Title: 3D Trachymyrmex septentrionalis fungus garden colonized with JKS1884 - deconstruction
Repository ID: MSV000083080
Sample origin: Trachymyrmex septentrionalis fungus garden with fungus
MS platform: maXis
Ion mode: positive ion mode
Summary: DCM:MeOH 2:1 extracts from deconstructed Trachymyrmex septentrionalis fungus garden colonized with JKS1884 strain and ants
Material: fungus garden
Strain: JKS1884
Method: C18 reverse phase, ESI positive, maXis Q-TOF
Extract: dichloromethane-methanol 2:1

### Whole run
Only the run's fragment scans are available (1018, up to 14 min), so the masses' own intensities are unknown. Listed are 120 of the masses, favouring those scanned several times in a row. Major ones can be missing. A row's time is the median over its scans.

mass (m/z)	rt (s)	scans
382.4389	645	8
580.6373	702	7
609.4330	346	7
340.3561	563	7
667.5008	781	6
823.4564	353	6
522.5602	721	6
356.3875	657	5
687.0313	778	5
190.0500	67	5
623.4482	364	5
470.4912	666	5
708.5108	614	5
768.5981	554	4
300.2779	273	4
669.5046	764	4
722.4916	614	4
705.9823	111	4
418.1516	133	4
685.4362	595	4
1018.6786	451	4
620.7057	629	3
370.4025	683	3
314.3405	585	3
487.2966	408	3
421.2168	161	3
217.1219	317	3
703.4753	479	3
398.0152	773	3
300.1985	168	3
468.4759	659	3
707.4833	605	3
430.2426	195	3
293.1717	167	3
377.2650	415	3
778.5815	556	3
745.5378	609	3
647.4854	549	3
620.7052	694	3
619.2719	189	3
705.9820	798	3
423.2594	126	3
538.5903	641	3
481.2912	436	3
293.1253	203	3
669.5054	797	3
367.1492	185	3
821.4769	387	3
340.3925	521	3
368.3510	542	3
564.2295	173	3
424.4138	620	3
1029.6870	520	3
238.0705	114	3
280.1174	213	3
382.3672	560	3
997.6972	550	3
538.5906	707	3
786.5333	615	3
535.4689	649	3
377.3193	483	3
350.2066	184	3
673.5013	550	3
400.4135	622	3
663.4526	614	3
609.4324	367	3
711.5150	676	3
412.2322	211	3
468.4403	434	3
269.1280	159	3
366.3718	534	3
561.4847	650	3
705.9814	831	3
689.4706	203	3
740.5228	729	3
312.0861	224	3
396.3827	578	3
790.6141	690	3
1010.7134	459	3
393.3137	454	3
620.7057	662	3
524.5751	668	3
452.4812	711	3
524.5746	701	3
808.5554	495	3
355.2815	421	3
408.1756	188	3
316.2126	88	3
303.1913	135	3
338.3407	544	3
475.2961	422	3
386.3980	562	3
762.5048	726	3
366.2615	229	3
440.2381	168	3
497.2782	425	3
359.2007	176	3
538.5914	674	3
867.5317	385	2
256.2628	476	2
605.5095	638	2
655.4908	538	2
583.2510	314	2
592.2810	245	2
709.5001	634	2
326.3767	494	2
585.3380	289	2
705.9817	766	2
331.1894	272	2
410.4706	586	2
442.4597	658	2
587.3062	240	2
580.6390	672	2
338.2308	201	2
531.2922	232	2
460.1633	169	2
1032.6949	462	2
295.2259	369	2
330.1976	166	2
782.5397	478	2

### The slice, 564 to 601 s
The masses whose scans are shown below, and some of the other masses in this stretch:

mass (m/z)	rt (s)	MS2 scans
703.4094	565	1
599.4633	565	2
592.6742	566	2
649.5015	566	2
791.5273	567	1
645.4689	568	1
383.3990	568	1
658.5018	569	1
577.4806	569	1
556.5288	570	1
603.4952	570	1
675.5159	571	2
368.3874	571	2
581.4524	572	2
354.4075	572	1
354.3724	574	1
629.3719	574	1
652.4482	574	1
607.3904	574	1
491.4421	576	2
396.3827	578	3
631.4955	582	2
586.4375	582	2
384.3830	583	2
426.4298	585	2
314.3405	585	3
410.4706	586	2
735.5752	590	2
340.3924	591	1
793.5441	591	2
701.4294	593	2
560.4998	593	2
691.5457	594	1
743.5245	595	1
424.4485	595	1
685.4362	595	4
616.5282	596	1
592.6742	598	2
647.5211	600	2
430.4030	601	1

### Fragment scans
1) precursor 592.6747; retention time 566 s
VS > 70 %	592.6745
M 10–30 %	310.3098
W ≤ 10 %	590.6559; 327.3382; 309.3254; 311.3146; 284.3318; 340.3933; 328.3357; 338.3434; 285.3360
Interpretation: Tentative composition C41H86N+.

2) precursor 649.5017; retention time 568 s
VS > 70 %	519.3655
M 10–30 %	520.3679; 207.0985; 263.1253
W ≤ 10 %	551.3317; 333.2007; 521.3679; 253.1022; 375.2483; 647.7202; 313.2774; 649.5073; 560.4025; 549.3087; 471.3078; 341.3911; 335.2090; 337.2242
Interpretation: Tentative composition C37H70NaO7+. A better scan would help confirm this.
Annotated peaks:
- 207.0985: C10H16NaO3+
- 263.1253: C13H20NaO4+
- 337.2242: C16H33O7+
- 519.3655: C29H52NaO6+
- 649.5073: C37H70NaO7+ precursor

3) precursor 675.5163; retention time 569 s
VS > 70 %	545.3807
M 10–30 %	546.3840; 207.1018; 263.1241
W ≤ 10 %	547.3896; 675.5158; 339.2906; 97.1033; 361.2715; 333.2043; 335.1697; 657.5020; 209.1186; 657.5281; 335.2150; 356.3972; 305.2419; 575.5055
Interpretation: Tentative composition C39H72NaO7+.
Annotated peaks:
- 207.1018: C12H15O3+
- 333.2043: C18H30NaO4+
- 339.2906: C21H39O3+
- 361.2715: C21H38NaO3+
- 545.3807: C31H54NaO6+
- 675.5158: C39H72NaO7+ precursor

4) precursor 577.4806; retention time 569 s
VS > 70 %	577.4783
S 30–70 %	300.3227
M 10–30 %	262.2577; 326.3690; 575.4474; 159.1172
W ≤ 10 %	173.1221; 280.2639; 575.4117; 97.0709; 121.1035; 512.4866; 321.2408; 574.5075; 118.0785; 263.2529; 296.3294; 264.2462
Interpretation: By mass alone: 159.1172 C12H15+.

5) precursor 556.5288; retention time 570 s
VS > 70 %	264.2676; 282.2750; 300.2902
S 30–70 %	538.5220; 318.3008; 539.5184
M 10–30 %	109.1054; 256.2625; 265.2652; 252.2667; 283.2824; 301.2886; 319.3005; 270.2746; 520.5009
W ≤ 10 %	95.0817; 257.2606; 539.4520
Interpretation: Probably Cer 34:0;O3, C34H69NO4, as [M+H]+.
Annotated peaks:
- 256.2625: C16H34NO+
- 264.2676: C18H34N+
- 300.2902: C18H38NO2+
- 301.2886: C22H37+
- 318.3008: C18H40NO3+
- 538.5220: C34H68NO3+ (H2O lost)

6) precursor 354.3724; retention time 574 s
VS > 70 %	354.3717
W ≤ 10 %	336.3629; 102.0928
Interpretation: Tentative composition C23H48NO+. A better scan would help confirm this.
Annotated peaks:
- 336.3629: C23H46N+ (H2O lost)
- 354.3717: C23H48NO+ precursor

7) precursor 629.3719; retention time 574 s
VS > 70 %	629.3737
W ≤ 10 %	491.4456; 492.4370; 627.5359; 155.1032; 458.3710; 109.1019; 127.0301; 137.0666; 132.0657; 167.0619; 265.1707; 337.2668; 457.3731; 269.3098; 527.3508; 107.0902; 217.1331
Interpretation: By mass alone: 132.0657 C5H10NO3+, 109.1019 C8H13+.

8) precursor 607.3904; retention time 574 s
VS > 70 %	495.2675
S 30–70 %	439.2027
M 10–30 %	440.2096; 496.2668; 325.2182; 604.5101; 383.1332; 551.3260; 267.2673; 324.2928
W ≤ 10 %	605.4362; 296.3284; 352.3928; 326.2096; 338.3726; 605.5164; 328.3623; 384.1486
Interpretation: Tentative composition C38H56O4P+.
Annotated peaks:
- 267.2673: C18H35O+
- 439.2027: C26H32O4P+
- 440.2096: C26H33O4P+•
- 495.2675: C30H40O4P+

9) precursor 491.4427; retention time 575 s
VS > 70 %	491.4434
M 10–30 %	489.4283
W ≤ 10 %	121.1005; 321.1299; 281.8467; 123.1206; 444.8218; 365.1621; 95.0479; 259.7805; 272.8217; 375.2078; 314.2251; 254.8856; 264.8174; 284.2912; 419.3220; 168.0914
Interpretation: Tentative composition C30H60NaO3+.

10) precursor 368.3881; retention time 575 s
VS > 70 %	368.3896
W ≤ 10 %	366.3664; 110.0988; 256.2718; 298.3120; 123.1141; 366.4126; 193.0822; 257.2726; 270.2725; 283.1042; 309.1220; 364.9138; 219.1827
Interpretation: Tentative composition C24H50NO+. A better scan would help confirm this.

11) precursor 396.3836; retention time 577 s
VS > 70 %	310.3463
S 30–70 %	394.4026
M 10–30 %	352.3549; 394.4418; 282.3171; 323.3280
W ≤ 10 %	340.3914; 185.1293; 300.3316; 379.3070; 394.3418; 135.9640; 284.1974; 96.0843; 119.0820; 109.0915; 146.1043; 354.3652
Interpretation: Tentative composition C25H50NO2+.
Annotated peaks:
- 282.3171: C19H40N+
- 310.3463: C21H44N+ (C4H6O2 lost)

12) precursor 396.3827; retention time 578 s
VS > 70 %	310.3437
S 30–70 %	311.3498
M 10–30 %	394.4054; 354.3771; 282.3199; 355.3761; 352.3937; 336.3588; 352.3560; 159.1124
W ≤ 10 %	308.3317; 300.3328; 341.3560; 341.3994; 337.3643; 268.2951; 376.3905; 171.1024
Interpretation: Tentative composition C25H50NO2+.

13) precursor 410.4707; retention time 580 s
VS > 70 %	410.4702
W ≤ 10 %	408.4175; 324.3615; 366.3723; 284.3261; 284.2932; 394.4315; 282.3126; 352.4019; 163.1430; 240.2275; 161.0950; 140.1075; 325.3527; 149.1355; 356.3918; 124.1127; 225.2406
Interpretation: Tentative composition C28H60N+.

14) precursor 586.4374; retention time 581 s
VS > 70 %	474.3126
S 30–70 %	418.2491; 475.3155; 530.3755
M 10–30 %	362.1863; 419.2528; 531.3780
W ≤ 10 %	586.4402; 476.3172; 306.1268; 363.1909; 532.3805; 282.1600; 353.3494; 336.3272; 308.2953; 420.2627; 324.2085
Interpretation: C36H61NO3P+; most likely C36H60NO3P as [M+H]+. No structure assigned. Likely class: Benzene and substituted derivatives.
Annotated peaks:
- 418.2491: C24H37NO3P+
- 474.3126: C28H45NO3P+
- 530.3755: C32H53NO3P+ (C4H8 lost)
- 586.4402: C36H61NO3P+ precursor
Candidates for C36H60NO3P [M+H]+, with the chance of each:
- 0.11 CCCCN(CCCC)P(=O)(Oc1ccc(C(C)(C)C)cc1C(C)(C)C)Oc1ccc(C(C)(C)C)cc1C(C)(C)C (in silico)
- 0.03 CC(C)(C)c1cc(C(C)(C)C)c(OP(N)(=O)Oc2c(C(C)(C)C)cc(C(C)(C)C)cc2C(C)(C)C)c(C(C)(C)C)c1 (in silico)
- 0.86 none of these

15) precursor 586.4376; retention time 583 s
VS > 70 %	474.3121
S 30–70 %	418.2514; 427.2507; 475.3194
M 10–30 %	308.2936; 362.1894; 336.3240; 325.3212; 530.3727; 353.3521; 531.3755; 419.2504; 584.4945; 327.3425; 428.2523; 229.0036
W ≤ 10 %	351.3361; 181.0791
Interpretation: Tentative composition C36H61NO3P+. A better scan would help confirm this.

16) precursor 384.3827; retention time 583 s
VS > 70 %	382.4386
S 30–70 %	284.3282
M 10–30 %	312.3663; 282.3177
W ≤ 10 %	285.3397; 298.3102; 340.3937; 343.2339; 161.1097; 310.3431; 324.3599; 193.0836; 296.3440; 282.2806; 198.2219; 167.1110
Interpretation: The ion is C24H50NO2+. A better scan would help confirm this. Some main peaks are unassigned, so the spectrum may be mixed.

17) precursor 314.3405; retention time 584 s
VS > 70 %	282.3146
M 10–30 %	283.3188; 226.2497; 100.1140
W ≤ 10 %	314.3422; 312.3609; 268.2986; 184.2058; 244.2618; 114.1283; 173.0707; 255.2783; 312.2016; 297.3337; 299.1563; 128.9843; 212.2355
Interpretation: Neutral losses: CH4O to 282.3146. By mass alone: 114.1283 C7H16N+. Ranked ion formulas (unconfirmed): C20H44NO+, score 0.28.

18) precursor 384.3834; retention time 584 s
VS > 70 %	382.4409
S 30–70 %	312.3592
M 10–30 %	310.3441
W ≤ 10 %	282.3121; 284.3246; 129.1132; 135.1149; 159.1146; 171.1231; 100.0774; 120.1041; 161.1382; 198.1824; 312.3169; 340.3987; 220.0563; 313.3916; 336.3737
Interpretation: The ion is C24H50NO2+. Some main peaks are unassigned, so the spectrum may be mixed.

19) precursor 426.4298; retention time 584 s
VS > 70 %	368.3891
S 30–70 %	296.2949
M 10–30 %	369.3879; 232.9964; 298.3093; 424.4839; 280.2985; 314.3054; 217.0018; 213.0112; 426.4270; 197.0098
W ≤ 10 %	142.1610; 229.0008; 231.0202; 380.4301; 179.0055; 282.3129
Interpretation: Ranked ion formulas (unconfirmed): C27H56NO2+, score 0.48.

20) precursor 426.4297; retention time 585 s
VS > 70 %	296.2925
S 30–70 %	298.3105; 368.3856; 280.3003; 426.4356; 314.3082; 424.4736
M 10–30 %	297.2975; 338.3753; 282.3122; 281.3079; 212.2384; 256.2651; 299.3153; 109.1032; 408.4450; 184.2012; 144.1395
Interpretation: Tentative composition C27H56NO2+.

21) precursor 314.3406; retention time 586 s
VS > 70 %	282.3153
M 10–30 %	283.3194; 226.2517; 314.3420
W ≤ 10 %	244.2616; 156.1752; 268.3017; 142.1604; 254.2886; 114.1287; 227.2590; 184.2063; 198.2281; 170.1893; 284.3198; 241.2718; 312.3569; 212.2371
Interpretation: Neutral losses: CH4O to 282.3153. Ranked ion formulas (unconfirmed): C20H44NO+, score 0.50. If right, neutral C20H43NO, [M+H]+. Under C20H44NO+: peaks explained: 282.3153 C19H40N+, 268.3017 C18H38N+, 156.1752 C10H22N+.

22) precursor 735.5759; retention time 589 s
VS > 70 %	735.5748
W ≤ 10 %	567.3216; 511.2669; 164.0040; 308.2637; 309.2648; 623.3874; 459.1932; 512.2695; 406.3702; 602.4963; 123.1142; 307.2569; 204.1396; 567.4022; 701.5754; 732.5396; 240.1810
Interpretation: Unknown.

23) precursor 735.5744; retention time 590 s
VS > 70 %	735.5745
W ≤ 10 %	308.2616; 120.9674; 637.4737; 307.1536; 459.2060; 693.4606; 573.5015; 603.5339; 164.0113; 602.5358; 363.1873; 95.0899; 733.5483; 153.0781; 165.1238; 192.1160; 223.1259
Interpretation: Neutral losses: C5H8O4 to 603.5339. By mass alone: 165.1238 C6H17N2O3+.

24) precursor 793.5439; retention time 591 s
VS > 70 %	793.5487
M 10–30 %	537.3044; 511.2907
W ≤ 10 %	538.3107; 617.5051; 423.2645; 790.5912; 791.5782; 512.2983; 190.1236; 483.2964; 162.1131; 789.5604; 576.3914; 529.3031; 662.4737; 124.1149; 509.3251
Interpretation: Tentative composition C43H78NaO11+.
Annotated peaks:
- 529.3031: C27H45O10+
- 537.3044: C27H46NaO9+
- 793.5487: C43H78NaO11+ precursor

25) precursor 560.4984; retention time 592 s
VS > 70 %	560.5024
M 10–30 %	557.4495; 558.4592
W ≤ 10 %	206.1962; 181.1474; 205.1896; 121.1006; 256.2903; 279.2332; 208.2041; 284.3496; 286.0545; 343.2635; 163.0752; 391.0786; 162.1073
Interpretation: Tentative composition C34H67NNaO3+. This ion alone may not settle the call.

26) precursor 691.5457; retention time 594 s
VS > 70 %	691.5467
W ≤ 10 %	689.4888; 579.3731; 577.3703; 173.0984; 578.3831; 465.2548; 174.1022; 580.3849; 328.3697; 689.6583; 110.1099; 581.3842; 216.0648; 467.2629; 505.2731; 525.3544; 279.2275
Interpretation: By mass alone: 174.1022 C10H12N3+.

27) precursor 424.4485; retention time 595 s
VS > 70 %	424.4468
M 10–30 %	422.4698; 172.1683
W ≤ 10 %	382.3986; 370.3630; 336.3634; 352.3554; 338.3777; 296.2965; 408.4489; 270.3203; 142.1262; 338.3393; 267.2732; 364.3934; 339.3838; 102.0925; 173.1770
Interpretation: By mass alone: 173.1770 C8H21N4+.

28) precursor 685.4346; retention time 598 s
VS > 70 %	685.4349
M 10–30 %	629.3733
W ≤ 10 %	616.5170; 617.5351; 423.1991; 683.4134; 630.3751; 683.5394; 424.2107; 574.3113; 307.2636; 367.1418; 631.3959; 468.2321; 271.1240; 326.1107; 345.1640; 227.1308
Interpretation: Neutral losses: C4H8 to 629.3733.

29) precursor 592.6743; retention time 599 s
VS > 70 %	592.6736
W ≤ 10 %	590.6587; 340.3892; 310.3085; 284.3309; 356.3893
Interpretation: C41H86N+; most likely C41H85N as [M+H]+. No structure assigned.

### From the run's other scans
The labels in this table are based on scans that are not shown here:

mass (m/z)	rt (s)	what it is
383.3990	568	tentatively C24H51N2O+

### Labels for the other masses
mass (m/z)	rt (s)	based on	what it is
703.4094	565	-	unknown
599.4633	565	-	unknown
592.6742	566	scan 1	tentatively C41H86N+
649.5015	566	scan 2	tentatively C37H70NaO7+
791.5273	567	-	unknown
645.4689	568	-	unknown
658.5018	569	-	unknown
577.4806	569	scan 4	unknown
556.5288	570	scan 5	likely Cer 34:0;O3, C34H69NO4 [M+H]+
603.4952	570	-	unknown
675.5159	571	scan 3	tentatively C39H72NaO7+
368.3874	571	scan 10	tentatively C24H50NO+
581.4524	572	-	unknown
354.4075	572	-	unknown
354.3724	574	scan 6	tentatively C23H48NO+
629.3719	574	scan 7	unknown
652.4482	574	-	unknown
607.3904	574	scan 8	tentatively C38H56O4P+
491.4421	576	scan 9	tentatively C30H60NaO3+
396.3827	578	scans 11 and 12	tentatively C25H50NO2+
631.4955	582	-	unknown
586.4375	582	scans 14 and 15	probably C36H60NO3P [M+H]+
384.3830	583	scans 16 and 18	probably C24H50NO2+ (the spectrum may be mixed)
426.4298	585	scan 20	tentatively C27H56NO2+
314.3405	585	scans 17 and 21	unknown
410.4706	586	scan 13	tentatively C28H60N+
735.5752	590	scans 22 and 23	unknown
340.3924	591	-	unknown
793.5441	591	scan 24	tentatively C43H78NaO11+
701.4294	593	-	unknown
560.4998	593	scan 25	tentatively C34H67NNaO3+
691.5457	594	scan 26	unknown
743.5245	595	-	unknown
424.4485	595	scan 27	unknown
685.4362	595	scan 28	unknown
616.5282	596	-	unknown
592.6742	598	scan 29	probably C41H85N [M+H]+
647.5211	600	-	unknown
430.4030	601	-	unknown